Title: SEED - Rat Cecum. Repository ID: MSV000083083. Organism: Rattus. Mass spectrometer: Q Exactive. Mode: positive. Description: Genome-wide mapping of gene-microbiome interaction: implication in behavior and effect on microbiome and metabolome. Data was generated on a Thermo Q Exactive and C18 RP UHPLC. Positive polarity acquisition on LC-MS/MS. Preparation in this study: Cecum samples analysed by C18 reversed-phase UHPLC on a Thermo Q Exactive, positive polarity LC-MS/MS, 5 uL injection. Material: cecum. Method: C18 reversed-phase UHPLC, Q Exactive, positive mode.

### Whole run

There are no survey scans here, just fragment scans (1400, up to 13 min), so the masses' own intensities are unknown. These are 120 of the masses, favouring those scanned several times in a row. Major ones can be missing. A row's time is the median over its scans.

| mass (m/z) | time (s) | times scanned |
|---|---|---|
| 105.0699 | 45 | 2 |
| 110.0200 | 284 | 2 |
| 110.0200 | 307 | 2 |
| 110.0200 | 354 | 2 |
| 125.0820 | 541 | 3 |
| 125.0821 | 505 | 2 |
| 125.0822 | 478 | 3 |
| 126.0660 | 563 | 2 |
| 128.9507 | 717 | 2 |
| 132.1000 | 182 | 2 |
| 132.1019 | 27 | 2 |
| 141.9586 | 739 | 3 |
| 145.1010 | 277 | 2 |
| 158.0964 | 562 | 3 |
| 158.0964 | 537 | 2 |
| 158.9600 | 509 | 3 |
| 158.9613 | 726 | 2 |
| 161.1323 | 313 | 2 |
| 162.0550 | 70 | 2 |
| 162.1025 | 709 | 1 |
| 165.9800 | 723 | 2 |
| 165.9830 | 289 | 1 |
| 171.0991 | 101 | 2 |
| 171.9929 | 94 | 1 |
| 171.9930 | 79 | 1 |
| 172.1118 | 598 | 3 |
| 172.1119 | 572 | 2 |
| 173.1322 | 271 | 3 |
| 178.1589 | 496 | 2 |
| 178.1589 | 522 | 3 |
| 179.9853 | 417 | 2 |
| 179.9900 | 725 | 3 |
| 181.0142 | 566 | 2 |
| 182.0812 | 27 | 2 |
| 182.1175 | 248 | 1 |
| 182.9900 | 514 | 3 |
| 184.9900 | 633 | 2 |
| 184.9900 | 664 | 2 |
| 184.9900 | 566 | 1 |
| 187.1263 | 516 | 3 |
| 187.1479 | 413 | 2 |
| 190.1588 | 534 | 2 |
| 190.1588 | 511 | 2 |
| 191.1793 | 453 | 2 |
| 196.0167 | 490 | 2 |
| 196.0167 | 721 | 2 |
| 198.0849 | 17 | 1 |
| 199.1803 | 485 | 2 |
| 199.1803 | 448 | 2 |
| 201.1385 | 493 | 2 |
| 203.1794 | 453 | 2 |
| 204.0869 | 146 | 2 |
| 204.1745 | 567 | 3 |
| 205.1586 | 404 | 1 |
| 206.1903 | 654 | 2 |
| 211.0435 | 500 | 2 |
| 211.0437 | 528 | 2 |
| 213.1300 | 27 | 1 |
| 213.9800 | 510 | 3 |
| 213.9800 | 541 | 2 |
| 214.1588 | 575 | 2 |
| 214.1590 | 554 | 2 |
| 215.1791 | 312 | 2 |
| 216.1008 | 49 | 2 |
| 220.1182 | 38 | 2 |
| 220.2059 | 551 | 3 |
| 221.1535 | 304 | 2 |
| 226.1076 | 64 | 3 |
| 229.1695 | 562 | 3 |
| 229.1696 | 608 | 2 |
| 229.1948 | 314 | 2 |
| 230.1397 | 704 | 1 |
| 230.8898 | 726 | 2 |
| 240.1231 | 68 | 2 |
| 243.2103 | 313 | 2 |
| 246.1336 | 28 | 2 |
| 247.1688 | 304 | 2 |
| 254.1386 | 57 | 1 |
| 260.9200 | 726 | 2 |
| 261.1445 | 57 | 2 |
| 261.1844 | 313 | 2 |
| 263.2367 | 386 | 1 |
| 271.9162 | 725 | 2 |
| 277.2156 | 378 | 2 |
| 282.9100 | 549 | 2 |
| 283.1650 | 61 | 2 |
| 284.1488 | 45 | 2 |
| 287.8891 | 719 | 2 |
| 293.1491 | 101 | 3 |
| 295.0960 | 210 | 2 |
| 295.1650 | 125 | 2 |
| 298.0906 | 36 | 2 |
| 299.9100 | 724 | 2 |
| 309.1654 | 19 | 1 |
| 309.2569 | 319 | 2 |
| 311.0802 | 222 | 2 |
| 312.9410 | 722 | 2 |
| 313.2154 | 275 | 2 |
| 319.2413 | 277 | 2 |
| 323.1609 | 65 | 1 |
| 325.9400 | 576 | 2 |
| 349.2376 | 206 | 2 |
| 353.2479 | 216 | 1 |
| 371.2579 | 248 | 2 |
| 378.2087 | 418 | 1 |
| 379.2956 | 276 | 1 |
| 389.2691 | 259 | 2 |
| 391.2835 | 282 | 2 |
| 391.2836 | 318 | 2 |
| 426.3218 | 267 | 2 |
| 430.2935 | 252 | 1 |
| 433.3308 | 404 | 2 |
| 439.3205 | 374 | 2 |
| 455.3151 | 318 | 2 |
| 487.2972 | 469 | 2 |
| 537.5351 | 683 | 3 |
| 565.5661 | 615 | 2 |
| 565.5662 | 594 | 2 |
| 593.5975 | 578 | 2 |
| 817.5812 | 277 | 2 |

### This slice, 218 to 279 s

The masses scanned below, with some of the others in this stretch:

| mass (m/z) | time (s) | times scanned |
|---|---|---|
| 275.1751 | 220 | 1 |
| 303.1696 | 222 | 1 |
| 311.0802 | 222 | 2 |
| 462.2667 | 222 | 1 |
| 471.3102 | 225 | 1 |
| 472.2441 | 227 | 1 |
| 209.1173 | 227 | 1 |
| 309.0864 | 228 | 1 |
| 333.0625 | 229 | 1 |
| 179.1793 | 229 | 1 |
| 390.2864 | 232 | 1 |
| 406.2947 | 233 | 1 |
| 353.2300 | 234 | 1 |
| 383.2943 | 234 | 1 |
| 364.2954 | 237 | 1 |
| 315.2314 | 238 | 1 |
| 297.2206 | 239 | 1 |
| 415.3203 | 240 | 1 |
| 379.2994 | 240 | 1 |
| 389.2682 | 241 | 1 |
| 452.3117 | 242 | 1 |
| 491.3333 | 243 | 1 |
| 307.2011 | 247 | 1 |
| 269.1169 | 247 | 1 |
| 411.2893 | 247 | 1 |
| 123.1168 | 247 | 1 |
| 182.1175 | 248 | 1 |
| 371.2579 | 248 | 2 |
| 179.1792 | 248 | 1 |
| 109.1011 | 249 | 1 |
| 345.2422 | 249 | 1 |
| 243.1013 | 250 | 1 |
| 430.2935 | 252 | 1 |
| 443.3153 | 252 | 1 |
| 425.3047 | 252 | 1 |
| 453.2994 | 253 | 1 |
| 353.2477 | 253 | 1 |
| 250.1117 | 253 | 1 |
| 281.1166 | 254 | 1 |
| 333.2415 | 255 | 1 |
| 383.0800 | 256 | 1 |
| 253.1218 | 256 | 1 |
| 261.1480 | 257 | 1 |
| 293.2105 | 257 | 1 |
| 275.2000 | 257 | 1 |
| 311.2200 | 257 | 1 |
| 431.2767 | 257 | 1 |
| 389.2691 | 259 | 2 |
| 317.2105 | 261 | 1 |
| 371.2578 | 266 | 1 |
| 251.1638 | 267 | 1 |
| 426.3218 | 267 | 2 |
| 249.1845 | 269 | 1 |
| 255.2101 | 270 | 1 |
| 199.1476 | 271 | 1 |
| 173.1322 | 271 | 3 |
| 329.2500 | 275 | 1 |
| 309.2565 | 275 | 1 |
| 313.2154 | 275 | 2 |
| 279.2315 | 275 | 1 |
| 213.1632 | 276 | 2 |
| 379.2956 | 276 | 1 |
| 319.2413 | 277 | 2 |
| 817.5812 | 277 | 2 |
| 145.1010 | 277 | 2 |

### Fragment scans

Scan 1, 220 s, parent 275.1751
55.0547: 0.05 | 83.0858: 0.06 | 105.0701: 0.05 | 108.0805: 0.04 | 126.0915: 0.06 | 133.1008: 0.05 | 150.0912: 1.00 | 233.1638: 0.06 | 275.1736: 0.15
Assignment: Ion formula probably C16H23N2O2+.
Peak formulas, by exact mass: 55.0547 C4H7+; 83.0858 C6H11+; 105.0701 C8H9+; 108.0805 C7H10N+; 126.0915 C7H12NO+; 133.1008 C10H13+; 150.0912 C9H12NO+; 233.1638 C14H21N2O+ (C2H2O lost); 275.1736 precursor

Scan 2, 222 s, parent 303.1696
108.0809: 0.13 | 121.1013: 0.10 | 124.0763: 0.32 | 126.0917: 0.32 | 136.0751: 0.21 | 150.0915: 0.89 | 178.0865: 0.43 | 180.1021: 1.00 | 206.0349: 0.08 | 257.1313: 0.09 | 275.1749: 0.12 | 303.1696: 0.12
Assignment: The ion is C17H23N2O3+.
Peak formulas, by exact mass: 108.0809 C7H10N+; 121.1013 C9H13+; 124.0763 C7H10NO+; 126.0917 C7H12NO+; 136.0751 C8H10NO+; 150.0915 C9H12NO+; 178.0865 C10H12NO2+; 180.1021 C10H14NO2+; 275.1749 C16H23N2O2+ (CO lost); 303.1696 precursor

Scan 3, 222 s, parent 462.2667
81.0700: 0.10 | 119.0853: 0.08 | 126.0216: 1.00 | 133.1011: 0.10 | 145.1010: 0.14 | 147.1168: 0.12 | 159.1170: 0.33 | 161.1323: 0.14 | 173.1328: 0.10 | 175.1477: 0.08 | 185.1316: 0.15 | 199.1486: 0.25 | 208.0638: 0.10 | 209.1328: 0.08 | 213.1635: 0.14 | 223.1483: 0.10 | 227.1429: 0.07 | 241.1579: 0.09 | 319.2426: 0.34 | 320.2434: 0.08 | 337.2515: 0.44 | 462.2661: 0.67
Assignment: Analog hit: taurohyocholic acid | CC(CCC(=O)NCCS(=O)(=O)O)C1CCC2C3C(O)C(O)C4CC(O)CCC4(C)C3CCC12C | [M+H-2H2O]+ | delta -18.0106 | -H2O. That gives C26H40NO4S+. The scaffold is a hypothesis.
Peak formulas, by exact mass: 81.0700 C6H9+; 119.0853 C9H11+; 126.0216 C2H8NO3S+; 133.1011 C10H13+; 145.1010 C11H13+; 147.1168 C11H15+; 159.1170 C12H15+; 161.1323 C12H17+; 173.1328 C13H17+; 175.1477 C13H19+; 185.1316 C14H17+; 199.1486 C15H19+; 208.0638 C7H14NO4S+; 209.1328 C16H17+; 213.1635 C16H21+; 223.1483 C17H19+; 227.1429 C16H19O+; 319.2426 C24H31+; 337.2515 C24H33O+; 462.2661 precursor

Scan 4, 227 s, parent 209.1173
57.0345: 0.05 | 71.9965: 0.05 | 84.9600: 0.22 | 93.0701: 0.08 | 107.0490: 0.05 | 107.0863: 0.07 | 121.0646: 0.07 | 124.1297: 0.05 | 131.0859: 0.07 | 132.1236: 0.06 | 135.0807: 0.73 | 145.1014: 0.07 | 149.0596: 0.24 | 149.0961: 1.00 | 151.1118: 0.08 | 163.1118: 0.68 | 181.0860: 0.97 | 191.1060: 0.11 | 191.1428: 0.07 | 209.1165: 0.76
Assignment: The ion is C12H17O3+.
Peak formulas, by exact mass: 93.0701 C7H9+; 107.0490 C7H7O+; 107.0863 C8H11+; 121.0646 C8H9O+ (C4H8O2 lost); 131.0859 C10H11+ (C2H6O3 lost); 135.0807 C9H11O+ (C3H6O2 lost); 145.1014 C11H13+ (CH2O2 + H2O lost); 149.0596 C9H9O2+ (C3H8O lost); 149.0961 C10H13O+ (C2H4O2 lost); 151.1118 C10H15O+ (C2H2O2 lost); 163.1118 C11H15O+ (CH2O2 lost); 181.0860 C10H13O3+ (C2H4 lost); 191.1060 C12H15O2+ (H2O lost); 209.1165 precursor

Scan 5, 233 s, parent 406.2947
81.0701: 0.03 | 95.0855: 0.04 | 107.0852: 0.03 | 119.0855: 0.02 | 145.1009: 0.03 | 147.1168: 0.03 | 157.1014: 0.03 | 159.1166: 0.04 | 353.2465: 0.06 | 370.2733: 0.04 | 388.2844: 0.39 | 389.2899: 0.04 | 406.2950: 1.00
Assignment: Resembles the [M+H]+ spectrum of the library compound (COC(=O)CCC(C)C1CCC2C3CC(=O)C4CC(O)CCC4(C)C3CCC12C, m/z 405.2999); the precursor differs by +N -CH. So [M+H]+ of C24H39NO4. The formula is firmer than the structure.
Peak formulas, by exact mass: 81.0701 C6H9+; 95.0855 C7H11+; 107.0852 C8H11+; 119.0855 C9H11+; 145.1009 C11H13+; 147.1168 C11H15+; 157.1014 C12H13+; 159.1166 C12H15+; 370.2733 C24H36NO2+ (2 H2O lost); 388.2844 C24H38NO3+ (H2O lost); 406.2950 precursor

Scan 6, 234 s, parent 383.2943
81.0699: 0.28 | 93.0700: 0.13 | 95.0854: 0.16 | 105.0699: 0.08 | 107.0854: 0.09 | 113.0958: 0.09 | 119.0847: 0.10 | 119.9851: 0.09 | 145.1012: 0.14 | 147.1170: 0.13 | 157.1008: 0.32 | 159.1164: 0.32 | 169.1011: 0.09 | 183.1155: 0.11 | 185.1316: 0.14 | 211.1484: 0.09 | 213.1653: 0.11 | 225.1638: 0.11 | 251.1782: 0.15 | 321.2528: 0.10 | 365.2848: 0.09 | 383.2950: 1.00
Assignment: The ion is C26H39O2+. Likely class: Steroids and steroid derivatives.
Peak formulas, by exact mass: 81.0699 C6H9+; 93.0700 C7H9+; 95.0854 C7H11+; 105.0699 C8H9+; 107.0854 C8H11+; 113.0958 C7H13O+; 119.0847 C9H11+; 145.1012 C11H13+; 147.1170 C11H15+; 157.1008 C12H13+; 159.1164 C12H15+; 169.1011 C13H13+; 185.1316 C14H17+; 211.1484 C16H19+; 225.1638 C17H21+; 251.1782 C19H23+; 365.2848 C26H37O+ (H2O lost); 383.2950 precursor

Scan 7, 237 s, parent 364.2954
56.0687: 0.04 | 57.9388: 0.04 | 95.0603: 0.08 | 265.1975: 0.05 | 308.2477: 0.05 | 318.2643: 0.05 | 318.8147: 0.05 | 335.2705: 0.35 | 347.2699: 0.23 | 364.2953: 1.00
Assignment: The ion is C21H38N3O2+.
Peak formulas, by exact mass: 95.0603 C5H7N2+; 335.2705 C20H35N2O2+ (CH3N lost); 347.2699 C21H35N2O2+ (NH3 lost); 364.2953 precursor

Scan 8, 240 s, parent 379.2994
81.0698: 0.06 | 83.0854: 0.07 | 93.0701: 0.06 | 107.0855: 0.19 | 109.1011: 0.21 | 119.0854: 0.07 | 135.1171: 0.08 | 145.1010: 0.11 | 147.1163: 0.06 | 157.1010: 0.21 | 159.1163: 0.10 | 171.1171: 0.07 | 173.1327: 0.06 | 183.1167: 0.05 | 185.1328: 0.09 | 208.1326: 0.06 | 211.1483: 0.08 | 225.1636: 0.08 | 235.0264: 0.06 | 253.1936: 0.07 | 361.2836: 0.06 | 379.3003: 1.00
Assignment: The ion is C27H39O+. Likely class: Steroids and steroid derivatives.
Peak formulas, by exact mass: 81.0698 C6H9+; 83.0854 C6H11+; 93.0701 C7H9+; 107.0855 C8H11+; 109.1011 C8H13+; 119.0854 C9H11+; 135.1171 C10H15+; 145.1010 C11H13+; 147.1163 C11H15+; 157.1010 C12H13+; 159.1163 C12H15+; 171.1171 C13H15+; 173.1327 C13H17+; 183.1167 C14H15+; 185.1328 C14H17+; 211.1483 C16H19+; 225.1636 C17H21+; 379.3003 precursor

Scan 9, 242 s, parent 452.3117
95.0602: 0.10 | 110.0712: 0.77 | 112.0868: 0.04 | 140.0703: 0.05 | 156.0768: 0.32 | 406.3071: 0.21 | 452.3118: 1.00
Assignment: C24H42N3O5+; most likely C24H41N3O5 as [M+H]+. No structure assigned. Likely class: Carboxylic acids and derivatives.
Chance of each structure for C24H41N3O5 [M+H]+: O=C(O)CCCCCCCCCCCCCCCCC(=O)NC(Cc1cnc[nH]1)C(=O)O (in silico) 9%; O=C(CCCCCCCC1OC1CCCCCCCCO)NC(Cc1cnc[nH]1)C(=O)O (in silico) 5%; not listed 86%
Peak formulas, by exact mass: 95.0602 C5H7N2+; 110.0712 C5H8N3+; 112.0868 C5H10N3+; 140.0703 C7H10NO2+; 156.0768 C6H10N3O2+; 406.3071 C23H40N3O3+ (CH2O2 lost); 452.3118 precursor

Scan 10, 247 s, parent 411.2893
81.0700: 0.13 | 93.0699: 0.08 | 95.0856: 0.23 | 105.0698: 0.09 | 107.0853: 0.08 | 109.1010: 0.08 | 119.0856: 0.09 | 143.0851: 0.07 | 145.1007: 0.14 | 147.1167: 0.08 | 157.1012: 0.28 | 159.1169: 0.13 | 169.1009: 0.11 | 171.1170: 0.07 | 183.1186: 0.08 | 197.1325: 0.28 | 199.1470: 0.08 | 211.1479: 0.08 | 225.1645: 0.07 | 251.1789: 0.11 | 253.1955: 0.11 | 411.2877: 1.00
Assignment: The ion is C27H39O3+. Likely class: Steroids and steroid derivatives.
Peak formulas, by exact mass: 81.0700 C6H9+; 93.0699 C7H9+; 95.0856 C7H11+; 105.0698 C8H9+; 107.0853 C8H11+; 109.1010 C8H13+; 119.0856 C9H11+; 143.0851 C11H11+; 145.1007 C11H13+; 147.1167 C11H15+; 157.1012 C12H13+; 159.1169 C12H15+; 169.1009 C13H13+; 171.1170 C13H15+; 197.1325 C15H17+; 211.1479 C16H19+; 225.1645 C17H21+; 251.1789 C19H23+; 253.1955 C19H25+; 411.2877 precursor

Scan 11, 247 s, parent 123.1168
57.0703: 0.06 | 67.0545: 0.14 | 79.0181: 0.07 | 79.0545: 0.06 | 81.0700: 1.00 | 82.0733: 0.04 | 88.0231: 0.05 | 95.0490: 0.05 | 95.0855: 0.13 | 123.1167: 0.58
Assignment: The ion is C9H15+.
Peak formulas, by exact mass: 57.0703 C4H9+ (C5H6 lost); 67.0545 C5H7+ (C4H8 lost); 79.0545 C6H7+ (C3H8 lost); 81.0700 C6H9+ (C3H6 lost); 95.0855 C7H11+ (C2H4 lost); 123.1167 precursor

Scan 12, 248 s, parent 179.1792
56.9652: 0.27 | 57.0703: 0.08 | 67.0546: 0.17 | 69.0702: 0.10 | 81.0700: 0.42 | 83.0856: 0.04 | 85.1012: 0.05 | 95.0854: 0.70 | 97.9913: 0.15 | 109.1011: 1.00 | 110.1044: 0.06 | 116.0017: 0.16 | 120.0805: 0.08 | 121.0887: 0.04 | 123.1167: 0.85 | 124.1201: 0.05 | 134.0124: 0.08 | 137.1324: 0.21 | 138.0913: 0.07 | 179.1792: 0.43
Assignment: The ion is C13H23+.
Peak formulas, by exact mass: 57.0703 C4H9+; 67.0546 C5H7+; 69.0702 C5H9+; 81.0700 C6H9+ (C7H14 lost); 83.0856 C6H11+ (C7H12 lost); 85.1012 C6H13+ (C7H10 lost); 95.0854 C7H11+ (C6H12 lost); 109.1011 C8H13+ (C5H10 lost); 123.1167 C9H15+ (C4H8 lost); 137.1324 C10H17+ (C3H6 lost); 179.1792 precursor

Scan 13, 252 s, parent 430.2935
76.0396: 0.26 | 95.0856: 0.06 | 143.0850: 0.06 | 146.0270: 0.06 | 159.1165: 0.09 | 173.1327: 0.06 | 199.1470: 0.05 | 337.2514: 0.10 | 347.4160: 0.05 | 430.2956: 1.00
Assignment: [M+H-2H2O]+ of C26H43NO6, probably glycohyocholic acid, CC(CCC(=O)NCC(=O)O)C1CCC2C3C(O)C(O)C4CC(O)CCC4(C)C3CCC12C. Likely class: Steroids and steroid derivatives. This scan alone may not settle the call.
Chance of each structure for C26H43NO6 [M+H-2H2O]+: glycohyocholic acid, CC(CCC(=O)NCC(=O)O)C1CCC2C3C(O)C(O)C4CC(O)CCC4(C)C3CCC12C 72%; not listed 28%
Peak formulas, by exact mass: 76.0396 C2H6NO2+; 95.0856 C7H11+; 143.0850 C11H11+; 159.1165 C12H15+; 173.1327 C13H17+; 337.2514 C24H33O+ (C2H7NO3 lost); 430.2956 precursor

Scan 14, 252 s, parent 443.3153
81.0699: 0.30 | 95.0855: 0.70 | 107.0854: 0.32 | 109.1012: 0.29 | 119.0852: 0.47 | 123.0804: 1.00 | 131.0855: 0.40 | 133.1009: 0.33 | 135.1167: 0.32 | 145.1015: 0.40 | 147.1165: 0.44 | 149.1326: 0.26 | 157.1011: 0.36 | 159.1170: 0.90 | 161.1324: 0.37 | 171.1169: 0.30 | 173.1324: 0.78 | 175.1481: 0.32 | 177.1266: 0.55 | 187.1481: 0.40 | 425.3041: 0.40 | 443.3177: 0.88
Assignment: The ion is C28H43O4+.
Peak formulas, by exact mass: 81.0699 C6H9+; 95.0855 C7H11+; 107.0854 C8H11+; 109.1012 C8H13+; 119.0852 C9H11+; 123.0804 C8H11O+; 131.0855 C10H11+; 133.1009 C10H13+; 135.1167 C10H15+; 145.1015 C11H13+; 147.1165 C11H15+; 149.1326 C11H17+; 157.1011 C12H13+; 159.1170 C12H15+; 161.1324 C12H17+; 171.1169 C13H15+; 173.1324 C13H17+; 175.1481 C13H19+; 177.1266 C12H17O+; 187.1481 C14H19+; 425.3041 C28H41O3+ (H2O lost); 443.3177 precursor

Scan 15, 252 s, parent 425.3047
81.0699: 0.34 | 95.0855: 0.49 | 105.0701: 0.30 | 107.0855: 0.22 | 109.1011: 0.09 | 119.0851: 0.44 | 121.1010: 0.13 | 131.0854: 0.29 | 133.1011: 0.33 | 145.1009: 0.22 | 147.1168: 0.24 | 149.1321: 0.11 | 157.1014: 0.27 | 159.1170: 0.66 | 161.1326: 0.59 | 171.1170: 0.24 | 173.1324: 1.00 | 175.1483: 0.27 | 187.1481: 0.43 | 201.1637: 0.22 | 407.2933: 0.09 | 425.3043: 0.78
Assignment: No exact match. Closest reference: 3-Hydroxy-11-ursen-28,13-olide, CC1CCC23CCC4(C)C5(C)CCC6C(C)(C)C(O)CCC6(C)C5C=CC4(OC2=O)C3C1C ([M+H]+ 455.3520), shifted by -30.0470 (-C2H6). Ion C28H41O3+, neutral C28H40O3. The formula is firmer than the structure.
Peak formulas, by exact mass: 81.0699 C6H9+; 95.0855 C7H11+; 105.0701 C8H9+; 107.0855 C8H11+; 109.1011 C8H13+; 119.0851 C9H11+; 121.1010 C9H13+; 131.0854 C10H11+; 133.1011 C10H13+; 145.1009 C11H13+; 147.1168 C11H15+; 149.1321 C11H17+; 157.1014 C12H13+; 159.1170 C12H15+; 161.1326 C12H17+; 171.1170 C13H15+; 173.1324 C13H17+; 175.1483 C13H19+; 187.1481 C14H19+; 201.1637 C15H21+; 407.2933 C28H39O2+ (H2O lost); 425.3043 precursor

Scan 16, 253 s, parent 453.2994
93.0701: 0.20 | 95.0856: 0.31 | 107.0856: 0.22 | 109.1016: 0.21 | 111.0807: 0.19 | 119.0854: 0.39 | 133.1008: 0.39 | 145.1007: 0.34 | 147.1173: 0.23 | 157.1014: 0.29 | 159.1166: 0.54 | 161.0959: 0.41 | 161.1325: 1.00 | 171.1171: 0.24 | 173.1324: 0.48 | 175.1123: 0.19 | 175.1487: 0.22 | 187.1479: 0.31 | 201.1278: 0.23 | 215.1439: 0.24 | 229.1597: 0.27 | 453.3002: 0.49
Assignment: The ion is C29H41O4+.
Peak formulas, by exact mass: 93.0701 C7H9+; 95.0856 C7H11+; 107.0856 C8H11+; 109.1016 C8H13+; 111.0807 C7H11O+; 119.0854 C9H11+; 133.1008 C10H13+; 145.1007 C11H13+; 147.1173 C11H15+; 157.1014 C12H13+; 159.1166 C12H15+; 161.0959 C11H13O+; 161.1325 C12H17+; 171.1171 C13H15+; 173.1324 C13H17+; 175.1123 C12H15O+; 175.1487 C13H19+; 187.1479 C14H19+; 201.1278 C14H17O+; 215.1439 C15H19O+; 453.3002 precursor

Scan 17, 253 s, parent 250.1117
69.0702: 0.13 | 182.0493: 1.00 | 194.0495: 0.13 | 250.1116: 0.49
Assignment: The ion is C11H16N5S+.
Peak formulas, by exact mass: 69.0702 C5H9+; 182.0493 C6H8N5S+ (C5H8 lost); 194.0495 C7H8N5S+ (C4H8 lost); 250.1116 precursor

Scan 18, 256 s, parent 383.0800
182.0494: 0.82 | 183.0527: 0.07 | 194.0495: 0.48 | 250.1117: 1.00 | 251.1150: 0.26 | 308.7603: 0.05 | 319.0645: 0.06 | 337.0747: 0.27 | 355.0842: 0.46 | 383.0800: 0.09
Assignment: Losses from the precursor: CO to 355.0842, CH2O2 to 337.0747.

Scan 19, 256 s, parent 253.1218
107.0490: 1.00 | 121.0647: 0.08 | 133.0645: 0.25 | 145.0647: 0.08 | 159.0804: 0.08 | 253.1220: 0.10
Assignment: The ion is C17H17O2+.
Peak formulas, by exact mass: 107.0490 C7H7O+; 121.0647 C8H9O+; 133.0645 C9H9O+; 145.0647 C10H9O+; 159.0804 C11H11O+ (C6H6O lost); 253.1220 precursor

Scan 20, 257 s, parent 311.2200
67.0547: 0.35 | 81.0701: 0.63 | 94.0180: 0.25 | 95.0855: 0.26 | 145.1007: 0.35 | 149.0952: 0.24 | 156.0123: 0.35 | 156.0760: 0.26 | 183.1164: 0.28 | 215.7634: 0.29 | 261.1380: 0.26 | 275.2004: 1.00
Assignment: Ion formula probably C18H31O4+. This scan alone may not settle the call.
Peak formulas, by exact mass: 67.0547 C5H7+; 81.0701 C6H9+; 95.0855 C7H11+; 145.1007 C11H13+; 149.0952 C10H13O+; 275.2004 C18H27O2+ (2 H2O lost)

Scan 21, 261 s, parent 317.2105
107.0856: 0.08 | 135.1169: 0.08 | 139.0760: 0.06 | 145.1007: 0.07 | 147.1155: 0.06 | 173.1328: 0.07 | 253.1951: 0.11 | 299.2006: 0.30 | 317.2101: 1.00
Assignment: The ion is C20H29O3+.
Chance of each structure for C20H28O3 [M+H]+: CC1CCC2(C)C(C=O)=CCCC2C1(C)CCC1=CC(=O)OC1 10%; Rosenonolactone, C=CC1(C)CCC2(C)C(C1)C(=O)CC1C3(C)CCCC12OC3=O 7%; CC12CCC(C(=O)O)=CC1=CCC1C2CCC2(C)C(O)CCC12 6%; Hardwickic acid, CC1CCC2(C)C(C(=O)O)=CCCC2C1(C)CCc1ccoc1 5%; not listed 72%
Peak formulas, by exact mass: 107.0856 C8H11+; 135.1169 C10H15+; 139.0760 C8H11O2+; 145.1007 C11H13+; 173.1328 C13H17+; 253.1951 C19H25+ (CH2O2 + H2O lost); 299.2006 C20H27O2+ (H2O lost); 317.2101 precursor

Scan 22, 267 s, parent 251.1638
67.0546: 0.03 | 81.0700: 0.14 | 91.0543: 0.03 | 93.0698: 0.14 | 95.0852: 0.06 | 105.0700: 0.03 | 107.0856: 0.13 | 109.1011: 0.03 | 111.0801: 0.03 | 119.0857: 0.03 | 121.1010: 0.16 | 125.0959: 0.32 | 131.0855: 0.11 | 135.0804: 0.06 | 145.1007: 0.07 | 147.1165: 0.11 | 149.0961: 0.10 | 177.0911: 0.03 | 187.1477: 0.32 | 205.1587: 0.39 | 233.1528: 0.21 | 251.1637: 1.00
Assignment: C15H23O3+; most likely C15H22O3 as [M+H]+. No structure assigned.
Peak formulas, by exact mass: 67.0546 C5H7+; 81.0700 C6H9+; 91.0543 C7H7+; 93.0698 C7H9+; 95.0852 C7H11+; 105.0700 C8H9+; 107.0856 C8H11+; 109.1011 C8H13+; 111.0801 C7H11O+; 119.0857 C9H11+; 121.1010 C9H13+; 125.0959 C8H13O+; 131.0855 C10H11+; 135.0804 C9H11O+; 145.1007 C11H13+; 147.1165 C11H15+; 149.0961 C10H13O+; 177.0911 C11H13O2+ (C4H10O lost); 187.1477 C14H19+ (CH2O2 + H2O lost); 205.1587 C14H21O+ (CH2O2 lost); 233.1528 C15H21O2+ (H2O lost); 251.1637 precursor

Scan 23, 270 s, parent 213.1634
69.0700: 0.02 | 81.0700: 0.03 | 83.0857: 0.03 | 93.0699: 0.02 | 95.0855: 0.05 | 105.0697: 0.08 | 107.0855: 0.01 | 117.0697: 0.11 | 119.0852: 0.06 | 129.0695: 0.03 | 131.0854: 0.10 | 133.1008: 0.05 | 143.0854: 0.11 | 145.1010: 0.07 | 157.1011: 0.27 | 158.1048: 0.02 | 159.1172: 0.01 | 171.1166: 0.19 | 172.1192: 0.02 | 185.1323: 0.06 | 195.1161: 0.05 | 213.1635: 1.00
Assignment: The ion is C16H21+.
Peak formulas, by exact mass: 69.0700 C5H9+; 81.0700 C6H9+; 83.0857 C6H11+; 93.0699 C7H9+; 95.0855 C7H11+; 105.0697 C8H9+; 107.0855 C8H11+; 117.0697 C9H9+ (C7H12 lost); 119.0852 C9H11+ (C7H10 lost); 129.0695 C10H9+ (C6H12 lost); 131.0854 C10H11+ (C6H10 lost); 133.1008 C10H13+ (C6H8 lost); 143.0854 C11H11+ (C5H10 lost); 145.1010 C11H13+ (C5H8 lost); 157.1011 C12H13+ (C4H8 lost); 159.1172 C12H15+ (C4H6 lost); 171.1166 C13H15+ (C3H6 lost); 185.1323 C14H17+ (C2H4 lost); 213.1635 precursor

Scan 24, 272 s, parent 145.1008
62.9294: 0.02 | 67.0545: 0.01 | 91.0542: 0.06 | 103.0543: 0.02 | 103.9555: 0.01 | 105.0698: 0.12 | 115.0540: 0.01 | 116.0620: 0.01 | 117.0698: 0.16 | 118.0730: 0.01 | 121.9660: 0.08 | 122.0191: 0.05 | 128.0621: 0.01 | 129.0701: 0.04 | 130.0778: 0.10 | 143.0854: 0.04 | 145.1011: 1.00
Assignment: The ion is C11H13+.
Peak formulas, by exact mass: 67.0545 C5H7+ (C6H6 lost); 91.0542 C7H7+ (C4H6 lost); 103.0543 C8H7+ (C3H6 lost); 105.0698 C8H9+ (C3H4 lost); 115.0540 C9H7+ (C2H6 lost); 117.0698 C9H9+ (C2H4 lost); 129.0701 C10H9+ (CH4 lost); 130.0778 C10H10+•; 145.1011 precursor

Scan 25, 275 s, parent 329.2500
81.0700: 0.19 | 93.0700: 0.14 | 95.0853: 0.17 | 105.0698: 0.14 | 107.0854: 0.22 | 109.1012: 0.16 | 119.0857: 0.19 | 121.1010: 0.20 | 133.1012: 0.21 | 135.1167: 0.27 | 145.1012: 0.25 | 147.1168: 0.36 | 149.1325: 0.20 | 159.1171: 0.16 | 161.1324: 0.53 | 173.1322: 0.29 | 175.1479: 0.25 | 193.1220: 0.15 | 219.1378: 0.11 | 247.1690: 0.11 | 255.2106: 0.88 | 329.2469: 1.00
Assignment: By mass alone: 121.1010 C9H13+, 119.0857 C9H11+, 109.1012 C8H13+, 107.0854 C8H11+, 105.0698 C8H9+, 95.0853 C7H11+, 93.0700 C7H9+, 81.0700 C6H9+.

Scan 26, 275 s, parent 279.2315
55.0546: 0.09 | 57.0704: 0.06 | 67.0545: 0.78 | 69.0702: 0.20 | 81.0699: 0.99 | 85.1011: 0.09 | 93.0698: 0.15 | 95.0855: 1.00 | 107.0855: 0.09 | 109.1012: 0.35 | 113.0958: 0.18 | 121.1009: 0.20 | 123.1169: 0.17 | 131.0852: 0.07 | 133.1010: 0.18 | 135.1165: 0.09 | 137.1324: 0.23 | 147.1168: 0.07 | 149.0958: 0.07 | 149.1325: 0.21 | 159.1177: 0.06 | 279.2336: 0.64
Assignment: FA 18:2;O, C18H32O3, [M+H-H2O]+ (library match). (fatty acid).
Peak formulas, by exact mass: 55.0546 C4H7+; 57.0704 C4H9+; 67.0545 C5H7+; 69.0702 C5H9+; 81.0699 C6H9+; 85.1011 C6H13+; 93.0698 C7H9+; 95.0855 C7H11+; 107.0855 C8H11+; 109.1012 C8H13+; 113.0958 C7H13O+; 121.1009 C9H13+; 123.1169 C9H15+; 131.0852 C10H11+; 133.1010 C10H13+; 135.1165 C10H15+; 137.1324 C10H17+; 147.1168 C11H15+; 149.0958 C10H13O+; 149.1325 C11H17+; 279.2336 precursor

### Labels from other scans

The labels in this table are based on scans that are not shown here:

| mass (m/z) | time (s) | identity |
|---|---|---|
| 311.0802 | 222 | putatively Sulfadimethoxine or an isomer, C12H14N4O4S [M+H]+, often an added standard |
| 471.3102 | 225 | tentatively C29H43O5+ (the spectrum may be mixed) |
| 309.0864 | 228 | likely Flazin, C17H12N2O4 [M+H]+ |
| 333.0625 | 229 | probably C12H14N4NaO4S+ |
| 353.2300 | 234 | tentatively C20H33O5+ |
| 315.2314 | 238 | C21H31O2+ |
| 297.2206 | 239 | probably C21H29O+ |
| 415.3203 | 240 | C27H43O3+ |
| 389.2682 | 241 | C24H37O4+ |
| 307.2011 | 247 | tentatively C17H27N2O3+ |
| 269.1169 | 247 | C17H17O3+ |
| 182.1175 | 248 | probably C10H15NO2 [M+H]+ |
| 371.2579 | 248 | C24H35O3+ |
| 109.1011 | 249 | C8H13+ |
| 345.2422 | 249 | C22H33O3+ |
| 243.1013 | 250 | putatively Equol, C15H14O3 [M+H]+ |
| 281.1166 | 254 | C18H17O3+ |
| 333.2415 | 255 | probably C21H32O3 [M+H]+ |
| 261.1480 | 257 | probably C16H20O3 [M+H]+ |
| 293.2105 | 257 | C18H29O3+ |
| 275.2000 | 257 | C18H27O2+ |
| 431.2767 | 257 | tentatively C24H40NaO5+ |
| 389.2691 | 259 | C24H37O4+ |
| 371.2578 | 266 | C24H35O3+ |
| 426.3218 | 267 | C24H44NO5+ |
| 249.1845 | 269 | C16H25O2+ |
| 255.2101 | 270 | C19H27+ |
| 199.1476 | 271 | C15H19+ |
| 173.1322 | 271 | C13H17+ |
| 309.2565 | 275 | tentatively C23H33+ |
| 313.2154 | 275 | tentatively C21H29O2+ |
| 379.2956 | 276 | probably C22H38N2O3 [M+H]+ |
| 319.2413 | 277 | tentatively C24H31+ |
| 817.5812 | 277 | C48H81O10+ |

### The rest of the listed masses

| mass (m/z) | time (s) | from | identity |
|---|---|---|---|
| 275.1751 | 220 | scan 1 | tentatively C16H23N2O2+ |
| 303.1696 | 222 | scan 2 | C17H23N2O3+ |
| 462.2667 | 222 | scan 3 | C26H40NO4S+ |
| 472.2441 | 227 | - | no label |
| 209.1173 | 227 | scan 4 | C12H17O3+ |
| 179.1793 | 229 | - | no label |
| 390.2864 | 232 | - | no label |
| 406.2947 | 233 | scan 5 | probably C24H39NO4 [M+H]+ |
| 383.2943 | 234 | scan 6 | C26H39O2+ |
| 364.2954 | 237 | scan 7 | C21H38N3O2+ |
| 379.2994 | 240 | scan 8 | C27H39O+ |
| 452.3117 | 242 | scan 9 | probably C24H41N3O5 [M+H]+ |
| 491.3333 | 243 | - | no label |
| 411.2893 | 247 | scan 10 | C27H39O3+ |
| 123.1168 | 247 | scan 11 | C9H15+ |
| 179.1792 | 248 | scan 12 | C13H23+ |
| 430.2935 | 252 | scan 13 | likely glycohyocholic acid, C26H43NO6 [M+H-2H2O]+ |
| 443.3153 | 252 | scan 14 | C28H43O4+ |
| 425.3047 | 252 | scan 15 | probably C28H40O3 [M+H]+ |
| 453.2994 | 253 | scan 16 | C29H41O4+ |
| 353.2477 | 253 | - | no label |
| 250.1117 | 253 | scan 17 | C11H16N5S+ |
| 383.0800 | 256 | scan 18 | no label |
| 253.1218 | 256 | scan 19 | C17H17O2+ |
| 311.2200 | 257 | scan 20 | tentatively C18H31O4+ |
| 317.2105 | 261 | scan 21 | C20H29O3+ |
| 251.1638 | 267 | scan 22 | probably C15H22O3 [M+H]+ |
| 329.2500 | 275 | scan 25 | no label |
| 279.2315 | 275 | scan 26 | putatively FA 18:2;O, C18H32O3 [M+H-H2O]+ |
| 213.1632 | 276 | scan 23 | C16H21+ |
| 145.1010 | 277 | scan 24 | C11H13+ |